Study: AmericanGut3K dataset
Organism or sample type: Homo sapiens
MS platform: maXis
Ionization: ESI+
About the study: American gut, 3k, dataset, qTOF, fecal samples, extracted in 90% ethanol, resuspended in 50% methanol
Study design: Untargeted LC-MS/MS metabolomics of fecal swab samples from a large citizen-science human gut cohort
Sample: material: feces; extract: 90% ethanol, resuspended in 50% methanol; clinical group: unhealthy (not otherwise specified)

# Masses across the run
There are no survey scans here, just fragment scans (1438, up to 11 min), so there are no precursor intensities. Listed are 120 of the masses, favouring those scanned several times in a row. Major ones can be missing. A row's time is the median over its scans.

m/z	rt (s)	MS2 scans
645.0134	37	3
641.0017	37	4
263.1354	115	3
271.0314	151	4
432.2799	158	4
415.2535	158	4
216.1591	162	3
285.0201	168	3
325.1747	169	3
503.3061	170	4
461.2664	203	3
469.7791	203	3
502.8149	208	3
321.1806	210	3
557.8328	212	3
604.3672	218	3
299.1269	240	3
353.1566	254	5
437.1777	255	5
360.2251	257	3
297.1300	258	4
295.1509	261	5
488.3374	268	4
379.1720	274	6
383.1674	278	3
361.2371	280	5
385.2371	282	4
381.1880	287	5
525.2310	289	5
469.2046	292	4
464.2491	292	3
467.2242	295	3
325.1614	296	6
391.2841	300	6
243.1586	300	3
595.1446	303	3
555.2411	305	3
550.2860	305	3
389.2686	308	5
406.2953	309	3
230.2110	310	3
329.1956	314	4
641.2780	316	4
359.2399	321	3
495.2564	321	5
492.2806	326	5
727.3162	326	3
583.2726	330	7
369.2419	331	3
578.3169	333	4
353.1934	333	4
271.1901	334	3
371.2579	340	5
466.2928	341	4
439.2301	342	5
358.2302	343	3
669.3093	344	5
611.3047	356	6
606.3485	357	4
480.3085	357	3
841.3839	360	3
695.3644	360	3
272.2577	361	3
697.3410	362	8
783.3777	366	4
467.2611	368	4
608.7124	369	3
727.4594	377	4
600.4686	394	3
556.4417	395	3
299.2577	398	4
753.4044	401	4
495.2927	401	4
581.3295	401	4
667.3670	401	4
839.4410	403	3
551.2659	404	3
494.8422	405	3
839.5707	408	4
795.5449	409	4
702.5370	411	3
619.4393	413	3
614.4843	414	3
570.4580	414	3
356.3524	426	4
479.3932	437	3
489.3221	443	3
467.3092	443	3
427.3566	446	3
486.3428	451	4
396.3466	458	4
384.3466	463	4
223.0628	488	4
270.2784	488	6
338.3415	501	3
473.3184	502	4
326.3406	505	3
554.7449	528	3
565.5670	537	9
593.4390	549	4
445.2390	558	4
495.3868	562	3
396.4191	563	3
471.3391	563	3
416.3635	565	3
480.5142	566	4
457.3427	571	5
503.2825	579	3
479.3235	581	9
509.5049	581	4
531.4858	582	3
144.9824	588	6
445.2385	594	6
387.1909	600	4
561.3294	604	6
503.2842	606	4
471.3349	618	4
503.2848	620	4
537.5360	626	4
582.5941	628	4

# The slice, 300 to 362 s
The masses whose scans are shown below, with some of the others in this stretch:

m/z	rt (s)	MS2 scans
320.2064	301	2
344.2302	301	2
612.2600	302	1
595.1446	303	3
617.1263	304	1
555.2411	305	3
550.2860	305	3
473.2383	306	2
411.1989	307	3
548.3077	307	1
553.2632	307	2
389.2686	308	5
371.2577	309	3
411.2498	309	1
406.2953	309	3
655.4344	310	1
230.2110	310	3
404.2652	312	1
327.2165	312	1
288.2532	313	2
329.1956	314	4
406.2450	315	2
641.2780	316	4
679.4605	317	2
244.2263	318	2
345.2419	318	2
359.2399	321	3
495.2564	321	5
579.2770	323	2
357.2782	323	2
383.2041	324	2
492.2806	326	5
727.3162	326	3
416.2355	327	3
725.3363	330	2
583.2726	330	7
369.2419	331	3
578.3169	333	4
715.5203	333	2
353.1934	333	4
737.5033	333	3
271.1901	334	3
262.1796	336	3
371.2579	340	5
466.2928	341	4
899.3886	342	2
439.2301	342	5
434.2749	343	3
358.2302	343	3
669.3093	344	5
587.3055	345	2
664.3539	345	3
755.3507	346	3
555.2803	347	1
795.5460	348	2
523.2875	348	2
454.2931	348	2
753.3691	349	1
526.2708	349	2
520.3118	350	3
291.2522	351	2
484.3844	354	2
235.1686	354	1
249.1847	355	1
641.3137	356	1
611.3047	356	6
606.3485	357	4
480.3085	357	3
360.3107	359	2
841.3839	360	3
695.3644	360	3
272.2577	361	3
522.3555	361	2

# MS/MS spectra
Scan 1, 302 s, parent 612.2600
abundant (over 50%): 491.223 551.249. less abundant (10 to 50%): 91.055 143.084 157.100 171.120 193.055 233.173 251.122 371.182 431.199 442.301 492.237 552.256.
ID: By mass alone: 91.055 C7H7+. Possible markers: 91.055 (benzyl or tropylium).

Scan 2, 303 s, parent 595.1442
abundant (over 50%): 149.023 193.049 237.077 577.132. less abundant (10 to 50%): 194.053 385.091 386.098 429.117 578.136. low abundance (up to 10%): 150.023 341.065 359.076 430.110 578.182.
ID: Tentatively O=C(O)c1ccc(C(=O)OCCOC(=O)c2ccc(C(=O)OCCOC(=O)c3ccc(C(=O)OCCO)cc3)cc2)cc1 (C30H26O13, [M+H]+). Estimated probability 0.60.
Possible structures for C30H26O13 [M+H]+ (probability):
- O=C(O)c1ccc(C(=O)OCCOC(=O)c2ccc(C(=O)OCCOC(=O)c3ccc(C(=O)OCCO)cc3)cc2)cc1 (60%)
- something else (40%)
Peak formulas, by exact mass:
- 149.023 C8H5O3+
- 193.049 C10H9O4+
- 237.077 C12H13O5+
- 341.065 C18H13O7+
- 359.076 C18H15O8+
- 385.091 C20H17O8+
- 429.117 C22H21O9+
- 577.132 C30H25O12+ (H2O lost)

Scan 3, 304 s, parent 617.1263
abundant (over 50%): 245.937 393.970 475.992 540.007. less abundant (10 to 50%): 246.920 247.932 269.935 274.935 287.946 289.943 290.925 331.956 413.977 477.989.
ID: Appears at about the same time as scan 2, and the two masses fit one molecule, C30H26O13, as [M+H]+ there and [M+Na]+ here. So this ion is probably C30H26NaO13+.

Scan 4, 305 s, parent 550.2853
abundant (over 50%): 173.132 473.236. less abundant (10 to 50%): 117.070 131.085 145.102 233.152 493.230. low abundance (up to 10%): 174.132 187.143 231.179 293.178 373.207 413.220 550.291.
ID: Best ion formula, uncertain: C25H44NO12+. This scan alone may not settle the call. Estimated probability 0.81.
Peak formulas, by exact mass:
- 117.070 C9H9+
- 131.085 C10H11+
- 173.132 C13H17+
- 233.152 C15H21O2+
- 373.207 C15H33O10+
- 473.236 C23H37O10+ (C2H7NO2 lost)
- 550.291 C25H44NO12+ (precursor)

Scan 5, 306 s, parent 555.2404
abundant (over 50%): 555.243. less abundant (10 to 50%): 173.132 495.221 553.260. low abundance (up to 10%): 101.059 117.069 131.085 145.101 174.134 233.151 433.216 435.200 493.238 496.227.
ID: Best ion formula, uncertain: C25H40NaO12+. This ion alone may not settle the call. Estimated probability 0.77.
Peak formulas, by exact mass:
- 101.059 C5H9O2+
- 117.069 C9H9+
- 131.085 C10H11+
- 145.101 C11H13+
- 173.132 C13H17+
- 233.151 C13H22NaO2+
- 433.216 C22H34NaO7+
- 493.238 C24H38NaO9+ (CH2O3 lost)
- 555.243 C25H40NaO12+ (precursor)

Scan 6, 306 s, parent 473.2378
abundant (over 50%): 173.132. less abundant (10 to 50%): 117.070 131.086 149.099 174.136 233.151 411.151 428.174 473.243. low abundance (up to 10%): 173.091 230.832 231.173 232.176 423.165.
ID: Best ion formula, uncertain: C23H37O10+. Estimated probability 0.59.
Peak formulas, by exact mass:
- 117.070 C9H9+
- 131.086 C10H11+
- 173.132 C13H17+
- 231.173 C16H23O+

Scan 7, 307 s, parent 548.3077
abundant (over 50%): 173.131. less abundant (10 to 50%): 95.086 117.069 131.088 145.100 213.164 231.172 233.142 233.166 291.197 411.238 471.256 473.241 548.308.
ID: Best ion formula, uncertain: C26H46NO11+. Estimated probability 0.59.
Peak formulas, by exact mass:
- 95.086 C7H11+
- 117.069 C9H9+
- 145.100 C11H13+
- 173.131 C13H17+
- 213.164 C16H21+
- 291.197 C21H25N+•
- 411.238 C22H35O7+
- 471.256 C24H39O9+ (C2H7NO2 lost)
- 548.308 C26H46NO11+ (precursor)

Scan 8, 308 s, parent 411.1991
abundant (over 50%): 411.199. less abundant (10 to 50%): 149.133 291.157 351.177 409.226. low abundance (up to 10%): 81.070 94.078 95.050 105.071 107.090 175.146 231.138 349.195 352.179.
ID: Best ion formula, uncertain: C19H32NaO8+.

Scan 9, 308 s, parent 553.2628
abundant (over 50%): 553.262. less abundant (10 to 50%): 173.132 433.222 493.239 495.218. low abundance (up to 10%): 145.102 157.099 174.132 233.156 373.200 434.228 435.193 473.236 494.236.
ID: Best ion formula, uncertain: C26H42NaO11+. Estimated probability 0.55.
Peak formulas, by exact mass:
- 173.132 C13H17+
- 433.222 C24H33O7+
- 493.239 C24H38NaO9+ (C2H4O2 lost)
- 495.218 C23H36NaO10+ (C3H6O lost)
- 553.262 C26H42NaO11+ (precursor)

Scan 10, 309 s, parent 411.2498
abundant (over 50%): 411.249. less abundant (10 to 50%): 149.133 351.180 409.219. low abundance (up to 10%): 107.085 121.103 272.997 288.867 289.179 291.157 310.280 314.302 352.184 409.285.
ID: Best ion formula, uncertain: C24H36NaO4+. This scan alone may not settle the call.

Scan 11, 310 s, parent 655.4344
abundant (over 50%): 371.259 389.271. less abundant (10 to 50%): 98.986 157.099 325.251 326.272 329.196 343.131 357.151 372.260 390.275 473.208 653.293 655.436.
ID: No annotation.

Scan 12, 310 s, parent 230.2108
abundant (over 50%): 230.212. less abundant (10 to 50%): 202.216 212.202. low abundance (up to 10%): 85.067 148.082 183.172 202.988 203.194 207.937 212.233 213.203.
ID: The ion is C13H28NO2+. This scan alone may not settle the call.

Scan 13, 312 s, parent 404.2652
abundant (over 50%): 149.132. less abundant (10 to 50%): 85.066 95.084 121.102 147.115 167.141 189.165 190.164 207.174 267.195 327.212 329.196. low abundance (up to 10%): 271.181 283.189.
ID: C20H38NO7+; most likely C20H34O7 as [M+NH4]+. No structure assigned. This scan alone may not settle the call. Estimated probability 0.71.
Peak formulas, by exact mass:
- 149.132 C11H17+
- 207.174 C14H23O+
- 267.195 C16H27O3+
- 283.189 C16H27O4+
- 329.196 C17H29O6+ (C3H9NO lost)

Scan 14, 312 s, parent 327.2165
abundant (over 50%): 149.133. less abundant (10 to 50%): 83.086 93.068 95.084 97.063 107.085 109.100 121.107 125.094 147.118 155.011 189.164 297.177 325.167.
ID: Best ion formula, uncertain: C18H31O5+. This scan alone may not settle the call. Estimated probability 0.79.
Peak formulas, by exact mass:
- 83.086 C6H11+
- 107.085 C8H11+
- 109.100 C8H13+
- 149.133 C11H17+
- 189.164 C14H21+

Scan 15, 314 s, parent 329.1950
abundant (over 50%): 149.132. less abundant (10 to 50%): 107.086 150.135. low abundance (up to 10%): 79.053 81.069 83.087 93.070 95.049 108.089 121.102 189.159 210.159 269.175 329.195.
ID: C17H29O6+; most likely C17H28O6 as [M+H]+. No structure assigned. Estimated probability 0.88. Likely class: Carboxylic acids and derivatives.
Peak formulas, by exact mass:
- 79.053 C6H7+
- 93.070 C7H9+
- 107.086 C8H11+
- 121.102 C9H13+
- 149.132 C11H17+
- 329.195 C17H29O6+ (precursor)

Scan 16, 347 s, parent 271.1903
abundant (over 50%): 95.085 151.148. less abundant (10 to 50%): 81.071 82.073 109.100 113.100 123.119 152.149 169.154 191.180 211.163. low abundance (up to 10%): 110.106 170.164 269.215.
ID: The ion is C15H27O4+. This scan alone may not settle the call. Estimated probability 0.94.
Possible structures for C15H26O4 [M+H]+ (probability):
- methyl 2-acetyloxy-1-hexylcyclopentane-1-carboxylate, CCCCCCC1(C(=O)OC)CCCC1OC(C)=O (10%)
- CC(=O)OCCC1C(C)(C)CCCC1(C)OC(C)=O (6%)
- COC(=O)CCC1(C)C(C(=O)OC)CCC(C)C1C (4%)
- something else (80%)
Peak formulas, by exact mass:
- 81.071 C6H9+
- 95.085 C7H11+
- 109.100 C8H13+
- 151.148 C11H19+
- 191.180 C14H23+ (CH4O4 lost)

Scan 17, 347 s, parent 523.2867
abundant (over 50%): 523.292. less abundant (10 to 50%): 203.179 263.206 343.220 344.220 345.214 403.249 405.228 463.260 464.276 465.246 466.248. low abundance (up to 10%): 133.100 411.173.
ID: Not annotated.

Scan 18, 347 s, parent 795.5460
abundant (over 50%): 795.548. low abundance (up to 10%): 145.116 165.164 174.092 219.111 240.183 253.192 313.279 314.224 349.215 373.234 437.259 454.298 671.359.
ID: Best ion formula, uncertain: C39H80NaO14+. This ion alone may not settle the call.

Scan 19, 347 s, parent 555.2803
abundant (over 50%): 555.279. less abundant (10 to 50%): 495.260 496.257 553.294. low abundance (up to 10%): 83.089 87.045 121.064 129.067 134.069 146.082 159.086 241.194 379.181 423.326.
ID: Best ion formula, uncertain: C26H44NaO11+. This scan alone may not settle the call.

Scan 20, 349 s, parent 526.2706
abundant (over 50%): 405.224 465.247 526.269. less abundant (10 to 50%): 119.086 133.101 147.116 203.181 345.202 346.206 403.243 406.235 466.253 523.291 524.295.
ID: By mass alone: 147.116 C11H15+, 133.101 C10H13+, 119.086 C9H11+.

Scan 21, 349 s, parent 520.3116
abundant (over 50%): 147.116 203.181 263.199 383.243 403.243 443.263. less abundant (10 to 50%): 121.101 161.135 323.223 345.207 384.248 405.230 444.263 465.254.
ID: The ion is C25H46NO10+. This scan alone may not settle the call. Estimated probability 0.92.
Peak formulas, by exact mass:
- 121.101 C9H13+
- 147.116 C11H15+
- 263.199 C17H27O2+
- 323.223 C22H29NO+•
- 383.243 C21H35O6+
- 443.263 C23H39O8+ (C2H7NO2 lost)

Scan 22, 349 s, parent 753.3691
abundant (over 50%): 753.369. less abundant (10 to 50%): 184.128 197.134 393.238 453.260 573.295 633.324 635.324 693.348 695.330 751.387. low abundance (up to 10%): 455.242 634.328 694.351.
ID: Best ion formula, uncertain: C36H58NaO15+. This scan alone may not settle the call.

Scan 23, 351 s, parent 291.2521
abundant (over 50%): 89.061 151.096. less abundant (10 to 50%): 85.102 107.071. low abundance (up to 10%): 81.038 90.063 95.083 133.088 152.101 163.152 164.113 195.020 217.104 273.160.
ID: C16H35O4+; most likely C16H34O4 as [M+H]+. No structure assigned. This scan alone may not settle the call. Estimated probability 0.87.
Possible structures for C16H34O4 [M+H]+ (probability):
- 2-[2-(2-decoxyethoxy)ethoxy]ethanol, CCCCCCCCCCOCCOCCOCCO (24%)
- something else (76%)
Peak formulas, by exact mass:
- 85.102 C6H13+
- 107.071 C4H11O3+
- 151.096 C6H15O4+

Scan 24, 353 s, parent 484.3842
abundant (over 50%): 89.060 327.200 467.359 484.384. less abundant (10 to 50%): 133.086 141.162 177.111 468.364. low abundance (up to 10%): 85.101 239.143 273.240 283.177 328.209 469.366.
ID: Tentatively CCCCCCCCCCOCCOCCOCCOCCOCCOCCOCCO or a related isomer (C24H50O8, [M+NH4]+). Estimated probability 0.57. Likely class: Organooxygen compounds.
Peak formulas, by exact mass:
- 85.101 C6H13+
- 89.060 C4H9O2+
- 133.086 C6H13O3+
- 177.111 C8H17O4+
- 327.200 C14H31O8+
- 467.359 C24H51O8+ (NH3 lost)
- 484.384 C24H54NO8+ (precursor)

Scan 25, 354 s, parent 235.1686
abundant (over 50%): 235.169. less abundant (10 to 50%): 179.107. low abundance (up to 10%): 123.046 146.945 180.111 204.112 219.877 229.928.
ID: Tentatively 3,5-Ditert-butyl-4-hydroxybenzaldehyde, CC(C)(C)c1cc(C=O)cc(C(C)(C)C)c1O (C15H22O2, [M+H]+). This scan alone may not settle the call. Estimated probability 0.52.
Possible structures for C15H22O2 [M+H]+ (probability):
- 3,5-Ditert-butyl-4-hydroxybenzaldehyde, CC(C)(C)c1cc(C=O)cc(C(C)(C)C)c1O (52%)
- 3,5-Di-tert-butylsalicylaldehyde, CC(C)(C)c1cc(C=O)c(O)c(C(C)(C)C)c1 (27%)
- something else (21%)
Peak formulas, by exact mass:
- 179.107 C11H15O2+ (C4H8 lost)
- 235.169 C15H23O2+ (precursor)

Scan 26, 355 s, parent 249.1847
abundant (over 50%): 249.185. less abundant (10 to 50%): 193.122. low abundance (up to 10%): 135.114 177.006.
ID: Best ion formula, uncertain: C16H25O2+. Estimated probability 0.89.
Possible structures for C16H24O2 [M+H]+ (probability):
- 6-ethoxy-2,2,5,7,8-pentamethyl-3,4-dihydrochromene, CCOc1c(C)c(C)c2c(c1C)CCC(C)(C)O2 (14%)
- 3',5'-Bis(tert-butyl)-4'-hydroxyacetophenone, CC(=O)c1cc(C(C)(C)C)c(O)c(C(C)(C)C)c1 (3%)
- something else (83%)
Peak formulas, by exact mass:
- 193.122 C12H17O2+ (C4H8 lost)
- 249.185 C16H25O2+ (precursor)

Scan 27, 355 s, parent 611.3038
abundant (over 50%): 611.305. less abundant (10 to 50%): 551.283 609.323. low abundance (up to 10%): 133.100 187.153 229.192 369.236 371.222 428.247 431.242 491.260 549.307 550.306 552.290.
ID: Best ion formula, uncertain: C29H48NaO12+. This scan alone may not settle the call. Estimated probability 0.88.
Peak formulas, by exact mass:
- 133.100 C10H13+
- 431.242 C23H36NaO6+
- 551.283 C27H44NaO10+ (C2H4O2 lost)
- 611.305 C29H48NaO12+ (precursor)

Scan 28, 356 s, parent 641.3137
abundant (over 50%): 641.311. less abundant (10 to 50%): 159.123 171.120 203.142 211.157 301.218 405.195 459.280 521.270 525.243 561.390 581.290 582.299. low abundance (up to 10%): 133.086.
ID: Best ion formula, uncertain: C30H50NaO13+. Estimated probability 0.61.
Peak formulas, by exact mass:
- 133.086 C6H13O3+
- 203.142 C14H19O+
- 301.218 C20H29O2+
- 405.195 C15H33O12+
- 459.280 C20H43O11+
- 581.290 C28H46NaO11+ (C2H4O2 lost)
- 641.311 C30H50NaO13+ (precursor)

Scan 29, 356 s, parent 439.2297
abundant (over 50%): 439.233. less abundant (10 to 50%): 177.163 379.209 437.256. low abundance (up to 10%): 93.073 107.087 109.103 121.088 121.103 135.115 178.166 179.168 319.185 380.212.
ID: Best ion formula, uncertain: C21H36NaO8+. This scan alone may not settle the call.

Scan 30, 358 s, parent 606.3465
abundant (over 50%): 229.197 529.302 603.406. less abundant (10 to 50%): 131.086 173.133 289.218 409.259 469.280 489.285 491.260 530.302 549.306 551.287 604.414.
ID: Best ion formula, uncertain: C29H52NO12+. This ion alone may not settle the call.

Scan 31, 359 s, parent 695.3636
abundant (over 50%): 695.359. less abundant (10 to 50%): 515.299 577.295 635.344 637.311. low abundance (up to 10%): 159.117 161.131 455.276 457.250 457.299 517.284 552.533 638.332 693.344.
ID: Best ion formula, uncertain: C36H55O13+.

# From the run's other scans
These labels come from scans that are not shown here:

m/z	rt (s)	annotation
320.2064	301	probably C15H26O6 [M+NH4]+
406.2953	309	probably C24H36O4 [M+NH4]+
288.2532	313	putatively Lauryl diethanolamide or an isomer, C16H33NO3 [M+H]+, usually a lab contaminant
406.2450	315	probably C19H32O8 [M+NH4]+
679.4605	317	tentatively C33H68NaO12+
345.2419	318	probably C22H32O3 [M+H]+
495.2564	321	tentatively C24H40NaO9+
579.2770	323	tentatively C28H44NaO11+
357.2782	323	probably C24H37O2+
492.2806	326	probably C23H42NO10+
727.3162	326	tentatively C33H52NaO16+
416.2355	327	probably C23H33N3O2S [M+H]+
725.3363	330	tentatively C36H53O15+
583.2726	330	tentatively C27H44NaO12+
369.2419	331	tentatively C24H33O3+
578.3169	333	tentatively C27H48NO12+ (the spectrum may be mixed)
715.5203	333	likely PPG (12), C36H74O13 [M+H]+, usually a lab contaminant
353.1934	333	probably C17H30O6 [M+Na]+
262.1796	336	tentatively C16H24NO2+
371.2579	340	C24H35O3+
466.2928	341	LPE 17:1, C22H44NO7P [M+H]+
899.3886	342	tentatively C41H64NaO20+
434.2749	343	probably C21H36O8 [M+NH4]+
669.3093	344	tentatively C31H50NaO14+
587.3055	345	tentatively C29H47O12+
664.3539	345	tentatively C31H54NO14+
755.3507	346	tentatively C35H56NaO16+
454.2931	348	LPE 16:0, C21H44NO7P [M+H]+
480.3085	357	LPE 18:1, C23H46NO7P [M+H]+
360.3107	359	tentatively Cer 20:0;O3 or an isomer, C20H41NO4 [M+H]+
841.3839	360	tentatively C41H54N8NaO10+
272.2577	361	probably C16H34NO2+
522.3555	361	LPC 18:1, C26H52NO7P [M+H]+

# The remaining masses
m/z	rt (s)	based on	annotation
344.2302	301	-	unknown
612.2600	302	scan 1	unknown
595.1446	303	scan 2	tentatively O=C(O)c1ccc(C(=O)OCCOC(=O)c2ccc(C(=O)OCCOC(=O)c3ccc(C(=O)OCCO)cc3)cc2)cc1, C30H26O13 [M+H]+, usually a lab contaminant
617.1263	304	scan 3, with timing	probably [M+Na]+ of the molecule that gives 595.1446 (C30H26O13), usually a lab contaminant
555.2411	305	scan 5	tentatively C25H40NaO12+
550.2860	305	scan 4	tentatively C25H44NO12+
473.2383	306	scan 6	tentatively C23H37O10+
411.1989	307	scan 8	tentatively C19H32NaO8+
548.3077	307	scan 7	tentatively C26H46NO11+
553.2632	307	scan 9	tentatively C26H42NaO11+
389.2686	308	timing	probably [M+H]+ of the molecule that gives 406.2953 (C24H36O4)
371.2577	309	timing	probably [M+H-H2O]+ of the molecule that gives 406.2953 (C24H36O4)
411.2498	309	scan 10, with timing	probably [M+Na]+ of the molecule that gives 406.2953 (C24H36O4)
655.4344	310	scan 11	unknown
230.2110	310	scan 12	probably C13H28NO2+
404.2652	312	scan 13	probably C20H34O7 [M+NH4]+
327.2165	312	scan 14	tentatively C18H31O5+
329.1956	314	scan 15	probably C17H28O6 [M+H]+
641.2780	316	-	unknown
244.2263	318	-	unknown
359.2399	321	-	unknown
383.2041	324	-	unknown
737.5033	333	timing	probably [M+Na]+ of the molecule that gives 715.5203 (likely PPG (12)), usually a lab contaminant
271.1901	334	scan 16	probably C15H27O4+
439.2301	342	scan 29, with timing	probably [M+Na]+ of the molecule that gives 434.2749 (C21H36O8)
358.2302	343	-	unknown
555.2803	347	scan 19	tentatively C26H44NaO11+
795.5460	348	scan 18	tentatively C39H80NaO14+
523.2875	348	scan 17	unknown
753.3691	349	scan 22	tentatively C36H58NaO15+
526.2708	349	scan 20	unknown
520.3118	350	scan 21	probably C25H46NO10+
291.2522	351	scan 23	probably C16H34O4 [M+H]+
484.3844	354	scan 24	tentatively CCCCCCCCCCOCCOCCOCCOCCOCCOCCOCCO or an isomer, C24H50O8 [M+NH4]+, usually a lab contaminant
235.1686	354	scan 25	tentatively 3,5-Ditert-butyl-4-hydroxybenzaldehyde, C15H22O2 [M+H]+, usually a lab contaminant
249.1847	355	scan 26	tentatively C16H25O2+
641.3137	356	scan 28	tentatively C30H50NaO13+
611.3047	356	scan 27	tentatively C29H48NaO12+
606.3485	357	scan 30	tentatively C29H52NO12+
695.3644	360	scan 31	tentatively C36H55O13+

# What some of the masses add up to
- At 303 s, 2 masses probably come from one molecule, tentatively O=C(O)c1ccc(C(=O)OCCOC(=O)c2ccc(C(=O)OCCOC(=O)c3ccc(C(=O)OCCO)cc3)cc2)cc1 (C30H26O13), usually a lab contaminant: 595.1446 [M+H]+ and 617.1263 [M+Na]+.
- At 309 s, 4 masses probably come from one molecule, C24H36O4: 406.2953 [M+NH4]+, 389.2686 [M+H]+, 411.2498 [M+Na]+ and 371.2577 [M+H-H2O]+.
- At 333 s, 2 masses probably come from one molecule, likely PPG (12) (C36H74O13), usually a lab contaminant: 715.5203 [M+H]+ and 737.5033 [M+Na]+.
- At 343 s, 2 masses probably come from one molecule, C21H36O8: 434.2749 [M+NH4]+ and 439.2301 [M+Na]+.